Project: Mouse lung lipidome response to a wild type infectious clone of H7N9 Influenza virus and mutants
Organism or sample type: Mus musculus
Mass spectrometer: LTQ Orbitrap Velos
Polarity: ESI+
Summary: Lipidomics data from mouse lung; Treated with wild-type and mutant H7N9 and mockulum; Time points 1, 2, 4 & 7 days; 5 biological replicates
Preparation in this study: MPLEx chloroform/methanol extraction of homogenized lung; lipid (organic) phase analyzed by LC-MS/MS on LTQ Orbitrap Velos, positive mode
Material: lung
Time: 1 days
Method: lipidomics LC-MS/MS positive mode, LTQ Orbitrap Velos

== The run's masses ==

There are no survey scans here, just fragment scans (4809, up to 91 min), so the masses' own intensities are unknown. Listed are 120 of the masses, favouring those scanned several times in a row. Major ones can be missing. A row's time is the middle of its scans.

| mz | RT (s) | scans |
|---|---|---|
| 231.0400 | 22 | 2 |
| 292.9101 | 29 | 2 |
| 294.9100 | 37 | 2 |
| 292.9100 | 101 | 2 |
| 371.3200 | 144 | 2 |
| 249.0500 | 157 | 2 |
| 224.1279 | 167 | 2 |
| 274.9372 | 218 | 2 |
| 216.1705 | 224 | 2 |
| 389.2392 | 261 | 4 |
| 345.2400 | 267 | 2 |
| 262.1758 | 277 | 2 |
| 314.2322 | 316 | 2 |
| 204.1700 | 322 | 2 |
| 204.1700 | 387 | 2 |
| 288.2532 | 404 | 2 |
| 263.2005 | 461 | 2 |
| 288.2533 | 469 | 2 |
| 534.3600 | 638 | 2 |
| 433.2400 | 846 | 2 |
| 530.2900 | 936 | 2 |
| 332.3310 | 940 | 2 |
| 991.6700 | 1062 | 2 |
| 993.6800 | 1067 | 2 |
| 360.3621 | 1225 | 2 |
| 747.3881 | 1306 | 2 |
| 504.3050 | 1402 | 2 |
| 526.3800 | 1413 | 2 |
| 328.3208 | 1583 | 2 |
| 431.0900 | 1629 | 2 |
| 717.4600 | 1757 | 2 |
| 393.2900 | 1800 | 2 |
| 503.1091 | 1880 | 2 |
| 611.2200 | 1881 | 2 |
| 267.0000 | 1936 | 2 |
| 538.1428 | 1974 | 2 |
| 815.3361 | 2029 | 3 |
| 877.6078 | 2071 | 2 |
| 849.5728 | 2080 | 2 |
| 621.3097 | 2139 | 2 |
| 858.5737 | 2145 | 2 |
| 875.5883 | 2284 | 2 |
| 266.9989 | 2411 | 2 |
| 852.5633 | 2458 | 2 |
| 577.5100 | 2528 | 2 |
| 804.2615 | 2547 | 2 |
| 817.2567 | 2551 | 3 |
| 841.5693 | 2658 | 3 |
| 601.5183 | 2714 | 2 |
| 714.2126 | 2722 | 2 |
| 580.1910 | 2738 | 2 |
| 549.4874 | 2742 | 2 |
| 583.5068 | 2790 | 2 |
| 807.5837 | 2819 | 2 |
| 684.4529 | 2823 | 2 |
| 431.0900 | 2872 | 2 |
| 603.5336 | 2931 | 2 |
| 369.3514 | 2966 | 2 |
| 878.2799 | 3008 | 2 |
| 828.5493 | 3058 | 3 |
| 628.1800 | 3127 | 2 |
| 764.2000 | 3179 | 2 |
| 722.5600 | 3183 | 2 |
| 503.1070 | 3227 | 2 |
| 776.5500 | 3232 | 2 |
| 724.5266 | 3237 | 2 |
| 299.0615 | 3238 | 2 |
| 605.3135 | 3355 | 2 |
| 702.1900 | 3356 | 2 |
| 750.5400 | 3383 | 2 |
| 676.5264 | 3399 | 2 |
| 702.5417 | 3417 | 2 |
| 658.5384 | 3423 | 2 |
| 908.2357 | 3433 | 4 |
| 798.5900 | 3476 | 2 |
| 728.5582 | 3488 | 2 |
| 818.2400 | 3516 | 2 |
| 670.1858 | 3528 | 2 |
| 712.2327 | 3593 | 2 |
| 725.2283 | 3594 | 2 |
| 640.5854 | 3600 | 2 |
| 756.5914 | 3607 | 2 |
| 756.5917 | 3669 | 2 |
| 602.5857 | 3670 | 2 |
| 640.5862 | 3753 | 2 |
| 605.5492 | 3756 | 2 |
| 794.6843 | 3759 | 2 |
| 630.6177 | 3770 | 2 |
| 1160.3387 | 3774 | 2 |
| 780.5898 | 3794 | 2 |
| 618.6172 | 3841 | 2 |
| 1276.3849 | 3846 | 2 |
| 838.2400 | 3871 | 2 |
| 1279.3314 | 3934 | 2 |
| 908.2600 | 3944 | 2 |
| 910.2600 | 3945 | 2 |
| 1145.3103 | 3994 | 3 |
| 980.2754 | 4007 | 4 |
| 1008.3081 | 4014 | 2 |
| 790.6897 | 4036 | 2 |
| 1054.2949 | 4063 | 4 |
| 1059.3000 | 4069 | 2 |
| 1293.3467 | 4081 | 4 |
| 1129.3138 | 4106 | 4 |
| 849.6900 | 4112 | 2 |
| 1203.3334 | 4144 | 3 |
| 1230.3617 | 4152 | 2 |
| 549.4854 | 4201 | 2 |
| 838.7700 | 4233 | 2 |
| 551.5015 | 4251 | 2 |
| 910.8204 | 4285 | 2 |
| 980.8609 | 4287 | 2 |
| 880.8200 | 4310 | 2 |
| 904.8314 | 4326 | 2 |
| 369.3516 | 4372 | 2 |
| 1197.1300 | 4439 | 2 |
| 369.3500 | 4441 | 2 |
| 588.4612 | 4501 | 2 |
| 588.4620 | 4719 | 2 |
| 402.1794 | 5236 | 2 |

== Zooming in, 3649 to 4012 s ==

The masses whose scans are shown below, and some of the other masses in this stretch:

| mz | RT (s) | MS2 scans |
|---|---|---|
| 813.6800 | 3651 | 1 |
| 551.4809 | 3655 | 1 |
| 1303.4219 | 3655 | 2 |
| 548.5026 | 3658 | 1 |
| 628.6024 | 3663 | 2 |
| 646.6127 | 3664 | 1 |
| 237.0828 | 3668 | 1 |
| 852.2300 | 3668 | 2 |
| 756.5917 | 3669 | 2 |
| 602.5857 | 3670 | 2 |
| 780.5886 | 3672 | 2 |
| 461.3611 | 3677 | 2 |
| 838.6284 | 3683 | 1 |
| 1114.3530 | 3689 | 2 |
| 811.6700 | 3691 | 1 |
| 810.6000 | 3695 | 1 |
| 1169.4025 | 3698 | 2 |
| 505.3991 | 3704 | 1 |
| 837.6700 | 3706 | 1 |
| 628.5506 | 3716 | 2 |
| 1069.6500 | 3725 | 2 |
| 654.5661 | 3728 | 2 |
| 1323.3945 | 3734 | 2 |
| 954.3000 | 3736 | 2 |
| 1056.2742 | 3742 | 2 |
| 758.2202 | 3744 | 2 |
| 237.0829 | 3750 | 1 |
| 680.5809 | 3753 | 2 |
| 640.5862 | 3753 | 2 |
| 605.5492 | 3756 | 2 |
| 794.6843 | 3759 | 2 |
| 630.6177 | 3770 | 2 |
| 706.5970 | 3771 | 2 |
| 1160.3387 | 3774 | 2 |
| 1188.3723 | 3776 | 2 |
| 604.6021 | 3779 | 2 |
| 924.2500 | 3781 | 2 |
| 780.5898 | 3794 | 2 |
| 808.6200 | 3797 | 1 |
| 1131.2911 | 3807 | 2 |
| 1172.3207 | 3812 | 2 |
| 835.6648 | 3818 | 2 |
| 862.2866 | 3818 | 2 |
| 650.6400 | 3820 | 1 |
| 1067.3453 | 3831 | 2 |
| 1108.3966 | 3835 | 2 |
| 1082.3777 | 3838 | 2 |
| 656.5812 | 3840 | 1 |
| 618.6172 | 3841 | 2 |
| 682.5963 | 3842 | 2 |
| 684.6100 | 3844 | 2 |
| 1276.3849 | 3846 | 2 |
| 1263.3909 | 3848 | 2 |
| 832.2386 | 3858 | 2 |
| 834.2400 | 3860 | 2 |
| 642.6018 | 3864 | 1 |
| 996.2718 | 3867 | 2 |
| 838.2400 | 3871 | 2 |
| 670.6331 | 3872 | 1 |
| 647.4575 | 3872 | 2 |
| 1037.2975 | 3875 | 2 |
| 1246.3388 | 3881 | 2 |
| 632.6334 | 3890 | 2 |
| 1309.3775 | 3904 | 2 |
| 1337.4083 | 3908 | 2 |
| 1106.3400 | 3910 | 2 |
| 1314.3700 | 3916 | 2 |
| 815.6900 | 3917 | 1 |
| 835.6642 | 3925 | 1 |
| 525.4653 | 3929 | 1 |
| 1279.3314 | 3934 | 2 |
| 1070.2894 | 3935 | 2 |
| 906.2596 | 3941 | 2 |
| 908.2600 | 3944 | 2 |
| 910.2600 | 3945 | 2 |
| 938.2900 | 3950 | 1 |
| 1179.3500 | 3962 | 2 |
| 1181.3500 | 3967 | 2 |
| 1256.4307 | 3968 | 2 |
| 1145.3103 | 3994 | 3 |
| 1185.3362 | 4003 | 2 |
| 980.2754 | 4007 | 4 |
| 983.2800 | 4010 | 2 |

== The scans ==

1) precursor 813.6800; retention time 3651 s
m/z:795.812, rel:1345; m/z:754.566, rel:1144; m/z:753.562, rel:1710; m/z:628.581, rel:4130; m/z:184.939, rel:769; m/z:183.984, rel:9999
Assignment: Ion formula probably C47H94N2O6P+. Another ion of the same compound would help confirm this. Some main peaks are unassigned, so the spectrum may be mixed.

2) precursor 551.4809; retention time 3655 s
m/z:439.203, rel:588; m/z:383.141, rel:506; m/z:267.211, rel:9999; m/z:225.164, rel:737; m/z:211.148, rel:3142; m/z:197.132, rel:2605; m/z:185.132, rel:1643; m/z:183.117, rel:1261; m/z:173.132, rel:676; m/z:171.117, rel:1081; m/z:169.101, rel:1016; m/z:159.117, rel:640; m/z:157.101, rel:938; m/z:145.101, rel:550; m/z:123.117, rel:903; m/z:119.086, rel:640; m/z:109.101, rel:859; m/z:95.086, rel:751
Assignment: Ion formula probably C38H63O2+. Estimated probability 0.55.
Annotated peaks: 95.086 C7H11+ | 109.101 C8H13+ | 119.086 C9H11+ | 123.117 C9H15+ | 145.101 C11H13+ | 157.101 C12H13+ | 159.117 C12H15+ | 169.101 C13H13+ | 171.117 C13H15+ | 173.132 C13H17+ | 183.117 C14H15+ | 185.132 C14H17+ | 197.132 C15H17+ | 211.148 C16H19+ | 225.164 C17H21+ | 267.211 C20H27+
Structure candidates for C38H62O2 [M+H]+, most likely first: CCCCCCCCCCCCCCCCCC(=O)OCC=C(C)C=CC=C(C)C=CC1=C(C)C=CCC1(C)C (in silico) (0.18) | other (0.82)

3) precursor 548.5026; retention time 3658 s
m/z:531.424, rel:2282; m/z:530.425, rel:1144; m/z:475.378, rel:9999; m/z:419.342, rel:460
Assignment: Ion formula probably C35H66NO3+. A better scan would help confirm this. Some main peaks are unassigned, so the spectrum may be mixed.

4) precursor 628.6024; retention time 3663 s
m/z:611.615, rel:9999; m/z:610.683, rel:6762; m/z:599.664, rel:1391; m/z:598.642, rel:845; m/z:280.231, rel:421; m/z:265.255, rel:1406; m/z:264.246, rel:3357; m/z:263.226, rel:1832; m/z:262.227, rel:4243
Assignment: The ion is C42H78NO2+. A better scan would help confirm this. Some main peaks are unassigned, so the spectrum may be mixed.

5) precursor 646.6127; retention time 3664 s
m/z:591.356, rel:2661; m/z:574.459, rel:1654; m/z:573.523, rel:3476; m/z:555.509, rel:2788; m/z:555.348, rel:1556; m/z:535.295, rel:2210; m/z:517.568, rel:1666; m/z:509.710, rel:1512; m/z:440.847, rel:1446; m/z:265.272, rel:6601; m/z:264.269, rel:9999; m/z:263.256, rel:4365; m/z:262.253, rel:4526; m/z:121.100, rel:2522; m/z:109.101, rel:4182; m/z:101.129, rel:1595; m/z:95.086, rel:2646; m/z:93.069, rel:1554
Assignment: Ion formula probably C42H80NO3+.

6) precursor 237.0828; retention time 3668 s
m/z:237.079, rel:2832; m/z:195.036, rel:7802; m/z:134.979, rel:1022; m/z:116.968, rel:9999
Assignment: Reads as inorganic or metal-containing ion. Estimated probability 0.93.

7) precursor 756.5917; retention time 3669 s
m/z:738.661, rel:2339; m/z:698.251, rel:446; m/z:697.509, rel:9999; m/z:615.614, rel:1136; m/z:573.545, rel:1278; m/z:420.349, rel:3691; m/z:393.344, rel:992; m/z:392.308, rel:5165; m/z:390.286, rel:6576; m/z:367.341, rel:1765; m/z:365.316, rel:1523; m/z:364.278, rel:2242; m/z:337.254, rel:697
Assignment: Ion formula probably C43H83NO7P+. A better scan would help confirm this.

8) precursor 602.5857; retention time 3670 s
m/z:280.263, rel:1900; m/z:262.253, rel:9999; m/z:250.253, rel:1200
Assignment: The ion is C40H76NO2+. Estimated probability 1.00. Class: Fatty Acyls.
Annotated peaks: 250.253 C17H32N+ | 262.253 C18H32N+ | 280.263 C18H34NO+

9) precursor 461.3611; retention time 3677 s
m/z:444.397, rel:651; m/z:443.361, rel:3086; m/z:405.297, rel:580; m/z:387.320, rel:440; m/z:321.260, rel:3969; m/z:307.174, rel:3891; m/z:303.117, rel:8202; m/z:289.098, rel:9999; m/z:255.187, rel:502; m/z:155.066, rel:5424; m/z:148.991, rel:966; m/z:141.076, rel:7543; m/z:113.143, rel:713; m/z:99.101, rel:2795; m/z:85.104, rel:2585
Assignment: The ion is C29H49O4+. A better scan would help confirm this. Some main peaks are unassigned, so the spectrum may be mixed.

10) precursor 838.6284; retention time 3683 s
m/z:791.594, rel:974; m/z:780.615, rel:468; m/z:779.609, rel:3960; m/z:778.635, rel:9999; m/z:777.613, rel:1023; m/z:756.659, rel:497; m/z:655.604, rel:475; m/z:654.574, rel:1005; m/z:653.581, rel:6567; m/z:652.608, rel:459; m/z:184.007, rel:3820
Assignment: Likely the lipid PC 38:1 (C46H90NO8P, [M+Na]+). Another ion of the same compound would help confirm this. Estimated probability 0.88.
Annotated peaks: 655.604 C44H79O3+ | 777.613 C45H87NaO6P+ loss of CH3NO2 | 778.635 C43H89NO8P+ loss of C3HNa | 791.594 C45H85NaO7P+ loss of CH5NO

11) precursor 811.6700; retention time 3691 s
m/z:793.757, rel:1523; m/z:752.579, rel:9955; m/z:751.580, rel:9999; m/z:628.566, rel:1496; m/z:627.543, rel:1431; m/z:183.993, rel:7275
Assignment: Ion formula probably C47H92N2O6P+. A better scan would help confirm this.

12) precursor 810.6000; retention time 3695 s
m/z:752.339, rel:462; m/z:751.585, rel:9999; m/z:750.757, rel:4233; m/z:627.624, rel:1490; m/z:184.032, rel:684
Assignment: Likely the lipid PC 38:4 (C46H84NO8P, [M+H]+). Estimated probability 0.79.
Annotated peaks: 751.585 C44H82NO6P+•

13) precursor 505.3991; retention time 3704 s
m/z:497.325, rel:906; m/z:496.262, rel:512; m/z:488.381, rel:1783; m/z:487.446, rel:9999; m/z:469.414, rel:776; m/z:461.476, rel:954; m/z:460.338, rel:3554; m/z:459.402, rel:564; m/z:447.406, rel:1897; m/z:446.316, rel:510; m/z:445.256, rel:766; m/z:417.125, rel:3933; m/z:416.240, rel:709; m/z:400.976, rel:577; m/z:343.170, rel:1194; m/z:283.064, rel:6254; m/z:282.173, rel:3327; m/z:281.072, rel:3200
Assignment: Reads as siloxane background ion. A better scan would help confirm this. Estimated probability 0.93.

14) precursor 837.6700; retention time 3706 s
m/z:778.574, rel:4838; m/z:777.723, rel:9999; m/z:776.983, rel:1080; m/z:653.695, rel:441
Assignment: Ion formula probably C47H93N2NaO6P+. The selected precursor is its M+2 isotope peak.

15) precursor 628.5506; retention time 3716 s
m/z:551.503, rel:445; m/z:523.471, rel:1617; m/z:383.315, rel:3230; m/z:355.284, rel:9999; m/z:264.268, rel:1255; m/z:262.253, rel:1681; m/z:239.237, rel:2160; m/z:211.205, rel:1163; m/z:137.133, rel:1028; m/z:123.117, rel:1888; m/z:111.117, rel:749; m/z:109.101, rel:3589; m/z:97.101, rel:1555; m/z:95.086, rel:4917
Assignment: Likely formula C37H70O6 ([M+NH4]+, ion C37H74NO6+). Estimated probability 0.95. Class: Glycerolipids.
Annotated peaks: 95.086 C7H11+ | 97.101 C7H13+ | 109.101 C8H13+ | 111.117 C8H15+ | 123.117 C9H15+ | 137.133 C10H17+ | 211.205 C14H27O+ | 239.237 C16H31O+ | 262.253 C18H32N+ | 264.268 C18H34N+ | 355.284 C21H39O4+ | 383.315 C23H43O4+ | 523.471 C33H63O4+ | 551.503 C35H67O4+ loss of C2H7NO2

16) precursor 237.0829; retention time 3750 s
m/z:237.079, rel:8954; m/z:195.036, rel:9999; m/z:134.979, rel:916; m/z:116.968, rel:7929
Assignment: Reads as inorganic or metal-containing ion. Estimated probability 0.93.

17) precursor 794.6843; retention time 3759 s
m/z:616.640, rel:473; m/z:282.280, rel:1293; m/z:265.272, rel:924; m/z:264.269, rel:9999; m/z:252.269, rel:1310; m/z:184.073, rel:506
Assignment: Likely formula C48H93NO8 ([M+H-H2O]+, ion C48H92NO7+). Estimated probability 0.99. Class: Sphingolipids.
Annotated peaks: 252.269 C17H34N+ | 264.269 C18H34N+ | 282.280 C18H36NO+ | 616.640 C42H82NO+

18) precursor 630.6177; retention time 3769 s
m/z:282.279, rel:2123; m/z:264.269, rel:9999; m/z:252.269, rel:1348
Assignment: Likely formula C42H81NO3 ([M+H-H2O]+, ion C42H80NO2+). Estimated probability 1.00. Class: Sphingolipids.
Annotated peaks: 252.269 C17H34N+ | 264.269 C18H34N+ | 282.279 C18H36NO+

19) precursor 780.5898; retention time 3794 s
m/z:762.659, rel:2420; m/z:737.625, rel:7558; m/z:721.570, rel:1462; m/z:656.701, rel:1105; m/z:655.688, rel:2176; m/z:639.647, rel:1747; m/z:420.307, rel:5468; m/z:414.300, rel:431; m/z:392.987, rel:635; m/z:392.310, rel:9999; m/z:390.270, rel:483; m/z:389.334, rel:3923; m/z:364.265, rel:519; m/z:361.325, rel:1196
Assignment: Ion formula probably C45H83NO7P+.

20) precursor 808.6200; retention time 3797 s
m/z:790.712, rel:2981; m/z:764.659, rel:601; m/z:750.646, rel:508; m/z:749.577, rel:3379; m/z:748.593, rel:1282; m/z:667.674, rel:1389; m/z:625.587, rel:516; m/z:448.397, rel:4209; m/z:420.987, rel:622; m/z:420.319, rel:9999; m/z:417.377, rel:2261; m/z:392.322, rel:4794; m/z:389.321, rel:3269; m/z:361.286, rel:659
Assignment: Ion formula probably C47H87NO7P+.

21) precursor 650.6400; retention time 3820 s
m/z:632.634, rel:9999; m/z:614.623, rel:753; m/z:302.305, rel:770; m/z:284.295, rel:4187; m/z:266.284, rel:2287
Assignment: Likely formula C42H83NO3 ([M+H]+, ion C42H84NO3+). Estimated probability 1.00. Class: Sphingolipids.
Annotated peaks: 266.284 C18H36N+ | 284.295 C18H38NO+ | 302.305 C18H40NO2+ | 614.623 C42H80NO+ loss of 2 H2O | 632.634 C42H82NO2+ loss of H2O

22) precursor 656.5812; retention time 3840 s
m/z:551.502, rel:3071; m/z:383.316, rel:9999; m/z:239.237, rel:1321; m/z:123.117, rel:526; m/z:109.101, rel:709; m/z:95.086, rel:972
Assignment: Likely formula C39H74O6 ([M+NH4]+, ion C39H78NO6+). Estimated probability 0.99. Class: Glycerolipids.
Annotated peaks: 95.086 C7H11+ | 109.101 C8H13+ | 123.117 C9H15+ | 239.237 C16H31O+ | 383.316 C23H43O4+ | 551.502 C35H67O4+

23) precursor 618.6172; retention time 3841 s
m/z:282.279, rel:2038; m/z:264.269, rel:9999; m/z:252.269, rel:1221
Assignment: Lipid: Cer 18:1;O2/23:0 (C41H81NO3, [M+H-H2O]+).
Annotated peaks: 252.269 C17H34N+ | 264.269 C18H34N+ | 282.279 C18H36NO+

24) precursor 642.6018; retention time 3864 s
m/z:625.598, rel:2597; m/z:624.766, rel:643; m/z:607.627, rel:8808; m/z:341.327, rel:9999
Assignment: The ion is C39H80NO5+. Estimated probability 0.96.

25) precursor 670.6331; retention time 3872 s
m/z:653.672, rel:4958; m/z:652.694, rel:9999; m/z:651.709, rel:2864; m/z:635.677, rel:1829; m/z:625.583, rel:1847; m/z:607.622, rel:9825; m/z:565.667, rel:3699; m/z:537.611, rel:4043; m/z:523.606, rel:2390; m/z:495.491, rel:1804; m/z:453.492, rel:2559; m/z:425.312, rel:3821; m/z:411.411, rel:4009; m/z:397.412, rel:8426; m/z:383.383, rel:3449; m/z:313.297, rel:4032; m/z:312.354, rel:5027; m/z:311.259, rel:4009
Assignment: Ion formula probably C41H84NO5+.

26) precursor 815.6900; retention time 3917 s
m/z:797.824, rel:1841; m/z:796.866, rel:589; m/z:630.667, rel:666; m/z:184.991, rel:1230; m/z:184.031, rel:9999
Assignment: Tentatively the lipid SM 42:2;O2 (C47H93N2O6P, [M+H]+). The selected precursor is its M+2 isotope peak. Estimated probability 0.52.

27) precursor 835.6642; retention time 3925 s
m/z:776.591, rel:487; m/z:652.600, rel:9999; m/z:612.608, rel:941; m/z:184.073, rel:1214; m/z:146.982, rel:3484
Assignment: Likely formula C47H93N2O6P ([M+Na]+, ion C47H93N2NaO6P+). Estimated probability 0.96. Class: Sphingolipids.
Annotated peaks: 146.982 C2H5NaO4P+ | 776.591 C44H84NNaO6P+ loss of C3H9N

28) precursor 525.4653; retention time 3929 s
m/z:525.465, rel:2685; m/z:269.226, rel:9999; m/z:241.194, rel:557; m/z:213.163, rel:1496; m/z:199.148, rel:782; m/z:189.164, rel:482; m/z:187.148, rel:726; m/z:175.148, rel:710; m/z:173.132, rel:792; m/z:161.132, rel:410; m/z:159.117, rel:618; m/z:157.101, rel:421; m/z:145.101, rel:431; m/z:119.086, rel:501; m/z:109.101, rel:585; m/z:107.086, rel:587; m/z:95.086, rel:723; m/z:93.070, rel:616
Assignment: The ion is C36H61O2+. Estimated probability 1.00. Class: Prenol lipids.
Annotated peaks: 93.070 C7H9+ | 95.086 C7H11+ | 107.086 C8H11+ | 109.101 C8H13+ | 119.086 C9H11+ | 145.101 C11H13+ | 157.101 C12H13+ | 159.117 C12H15+ | 161.132 C12H17+ | 173.132 C13H17+ | 175.148 C13H19+ | 187.148 C14H19+ | 189.164 C14H21+ | 199.148 C15H19+ | 213.163 C16H21+ | 241.194 C18H25+ | 269.226 C20H29+ | 525.465 C36H61O2+ precursor

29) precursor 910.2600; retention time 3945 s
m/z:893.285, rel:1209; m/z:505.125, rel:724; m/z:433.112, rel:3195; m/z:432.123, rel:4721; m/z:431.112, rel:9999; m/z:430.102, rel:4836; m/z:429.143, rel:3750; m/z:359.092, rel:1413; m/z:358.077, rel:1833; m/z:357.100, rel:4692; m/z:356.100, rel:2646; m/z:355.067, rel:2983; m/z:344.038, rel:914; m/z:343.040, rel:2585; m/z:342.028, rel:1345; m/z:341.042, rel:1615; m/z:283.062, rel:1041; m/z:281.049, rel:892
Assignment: Ion formula probably C40H48NO23+. Estimated probability 0.52.
Annotated peaks: 281.049 C9H13O10+ | 355.067 C15H15O10+ | 357.100 C22H15NO4+• | 358.077 C14H16NO10+ | 359.092 C22H15O5+ | 429.143 C22H23NO8+• | 430.102 C10H24NO17+ | 431.112 C25H19O7+ | 432.123 C28H18NO4+ | 433.112 C21H21O10+ | 505.125 C13H29O20+

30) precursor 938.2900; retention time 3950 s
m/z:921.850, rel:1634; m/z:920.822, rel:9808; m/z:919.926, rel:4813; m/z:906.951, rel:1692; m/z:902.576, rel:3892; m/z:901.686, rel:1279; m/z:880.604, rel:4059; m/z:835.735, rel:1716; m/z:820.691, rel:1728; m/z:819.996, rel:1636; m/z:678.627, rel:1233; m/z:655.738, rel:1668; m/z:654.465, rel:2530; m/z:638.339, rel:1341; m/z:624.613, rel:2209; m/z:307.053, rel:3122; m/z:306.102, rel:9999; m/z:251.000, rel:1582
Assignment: Ion formula probably C42H52NO23+.

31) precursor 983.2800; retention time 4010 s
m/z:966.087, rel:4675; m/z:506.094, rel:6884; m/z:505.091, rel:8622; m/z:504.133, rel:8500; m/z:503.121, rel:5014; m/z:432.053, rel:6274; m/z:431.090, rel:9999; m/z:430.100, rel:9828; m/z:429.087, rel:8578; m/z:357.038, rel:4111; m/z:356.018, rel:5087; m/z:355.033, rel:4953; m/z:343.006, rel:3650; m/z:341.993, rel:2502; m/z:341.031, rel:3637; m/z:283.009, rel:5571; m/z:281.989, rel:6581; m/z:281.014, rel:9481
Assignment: Reads as siloxane background ion. A better scan would help confirm this. Estimated probability 0.93.

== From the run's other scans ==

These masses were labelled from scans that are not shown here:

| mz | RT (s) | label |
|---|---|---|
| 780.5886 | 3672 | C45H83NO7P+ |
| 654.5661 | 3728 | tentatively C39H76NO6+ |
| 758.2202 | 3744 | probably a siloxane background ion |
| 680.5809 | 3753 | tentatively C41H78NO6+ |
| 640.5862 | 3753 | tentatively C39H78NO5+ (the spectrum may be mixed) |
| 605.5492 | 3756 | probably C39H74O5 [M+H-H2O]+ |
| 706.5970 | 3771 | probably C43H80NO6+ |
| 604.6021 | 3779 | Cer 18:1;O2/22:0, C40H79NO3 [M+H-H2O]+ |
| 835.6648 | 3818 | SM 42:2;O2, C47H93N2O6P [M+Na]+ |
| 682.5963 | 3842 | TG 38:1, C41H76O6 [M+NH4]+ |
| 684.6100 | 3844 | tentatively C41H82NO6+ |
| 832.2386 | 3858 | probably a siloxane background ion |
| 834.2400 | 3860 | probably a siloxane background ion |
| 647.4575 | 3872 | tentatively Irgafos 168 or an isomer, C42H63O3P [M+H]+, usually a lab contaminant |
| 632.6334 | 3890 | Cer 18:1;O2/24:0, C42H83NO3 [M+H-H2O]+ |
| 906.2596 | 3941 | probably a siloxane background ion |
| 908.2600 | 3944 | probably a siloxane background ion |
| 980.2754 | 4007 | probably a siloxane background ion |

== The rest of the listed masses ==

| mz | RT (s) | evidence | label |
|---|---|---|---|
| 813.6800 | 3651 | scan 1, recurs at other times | tentatively C47H94N2O6P+ (the spectrum may be mixed) (perhaps background, or a peak's tail) |
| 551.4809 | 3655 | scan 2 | tentatively C38H63O2+ |
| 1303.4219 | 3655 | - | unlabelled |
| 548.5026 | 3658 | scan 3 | tentatively C35H66NO3+ (the spectrum may be mixed) |
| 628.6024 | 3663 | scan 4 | probably C42H78NO2+ (the spectrum may be mixed) |
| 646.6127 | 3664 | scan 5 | tentatively C42H80NO3+ |
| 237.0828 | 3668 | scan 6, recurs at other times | probably an inorganic or metal-containing ion (perhaps background, or a peak's tail) |
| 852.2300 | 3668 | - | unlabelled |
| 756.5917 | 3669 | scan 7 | tentatively C43H83NO7P+ |
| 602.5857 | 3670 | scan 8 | C40H76NO2+ |
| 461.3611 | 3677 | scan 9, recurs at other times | probably C29H49O4+ (the spectrum may be mixed) (perhaps background, or a peak's tail) |
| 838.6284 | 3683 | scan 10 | likely PC 38:1, C46H90NO8P [M+Na]+ |
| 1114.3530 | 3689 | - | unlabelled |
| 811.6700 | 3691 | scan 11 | tentatively C47H92N2O6P+ |
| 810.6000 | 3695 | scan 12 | likely PC 38:4, C46H84NO8P [M+H]+ |
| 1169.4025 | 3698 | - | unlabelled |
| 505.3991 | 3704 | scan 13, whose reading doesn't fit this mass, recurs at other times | unlabelled (perhaps background, or a peak's tail) |
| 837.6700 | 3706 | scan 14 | perhaps an isotope peak of C47H93N2NaO6P+ |
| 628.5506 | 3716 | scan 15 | probably C37H70O6 [M+NH4]+ |
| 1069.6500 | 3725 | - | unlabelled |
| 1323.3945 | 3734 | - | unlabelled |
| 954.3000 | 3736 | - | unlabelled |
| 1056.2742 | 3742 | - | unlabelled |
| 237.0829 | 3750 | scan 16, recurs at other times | probably an inorganic or metal-containing ion (perhaps background, or a peak's tail) |
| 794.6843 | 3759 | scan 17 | probably C48H93NO8 [M+H-H2O]+ |
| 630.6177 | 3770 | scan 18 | probably C42H81NO3 [M+H-H2O]+ |
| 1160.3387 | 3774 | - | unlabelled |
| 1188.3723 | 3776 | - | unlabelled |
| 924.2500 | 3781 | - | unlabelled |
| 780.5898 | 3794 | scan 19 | tentatively C45H83NO7P+ |
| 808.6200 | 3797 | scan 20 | tentatively C47H87NO7P+ |
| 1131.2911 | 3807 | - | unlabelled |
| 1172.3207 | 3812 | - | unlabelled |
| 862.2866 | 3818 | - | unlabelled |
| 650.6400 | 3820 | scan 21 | probably C42H83NO3 [M+H]+ |
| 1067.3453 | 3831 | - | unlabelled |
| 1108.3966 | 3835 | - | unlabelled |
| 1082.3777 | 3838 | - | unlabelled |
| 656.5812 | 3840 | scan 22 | probably C39H74O6 [M+NH4]+ |
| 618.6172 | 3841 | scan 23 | Cer 18:1;O2/23:0, C41H81NO3 [M+H-H2O]+ |
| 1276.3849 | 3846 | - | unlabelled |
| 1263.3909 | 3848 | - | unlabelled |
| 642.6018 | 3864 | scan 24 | C39H80NO5+ |
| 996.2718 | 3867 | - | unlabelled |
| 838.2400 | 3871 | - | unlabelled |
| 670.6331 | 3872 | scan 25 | tentatively C41H84NO5+ |
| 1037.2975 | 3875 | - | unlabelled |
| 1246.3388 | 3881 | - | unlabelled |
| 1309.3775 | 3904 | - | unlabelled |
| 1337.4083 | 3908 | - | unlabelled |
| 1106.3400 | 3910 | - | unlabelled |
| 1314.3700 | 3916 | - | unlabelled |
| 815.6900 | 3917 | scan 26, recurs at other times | perhaps an isotope peak of C47H94N2O6P+ (perhaps background, or a peak's tail) |
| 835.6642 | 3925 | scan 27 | probably C47H93N2O6P [M+Na]+ |
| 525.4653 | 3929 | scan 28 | C36H61O2+ |
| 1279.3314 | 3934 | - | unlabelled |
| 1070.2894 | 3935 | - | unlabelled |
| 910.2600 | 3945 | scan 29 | tentatively C40H48NO23+ |
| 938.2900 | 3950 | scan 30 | tentatively C42H52NO23+ |
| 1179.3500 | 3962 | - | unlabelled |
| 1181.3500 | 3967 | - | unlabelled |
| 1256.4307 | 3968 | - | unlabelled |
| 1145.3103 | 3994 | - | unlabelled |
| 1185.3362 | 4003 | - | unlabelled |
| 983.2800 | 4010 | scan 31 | probably a siloxane background ion |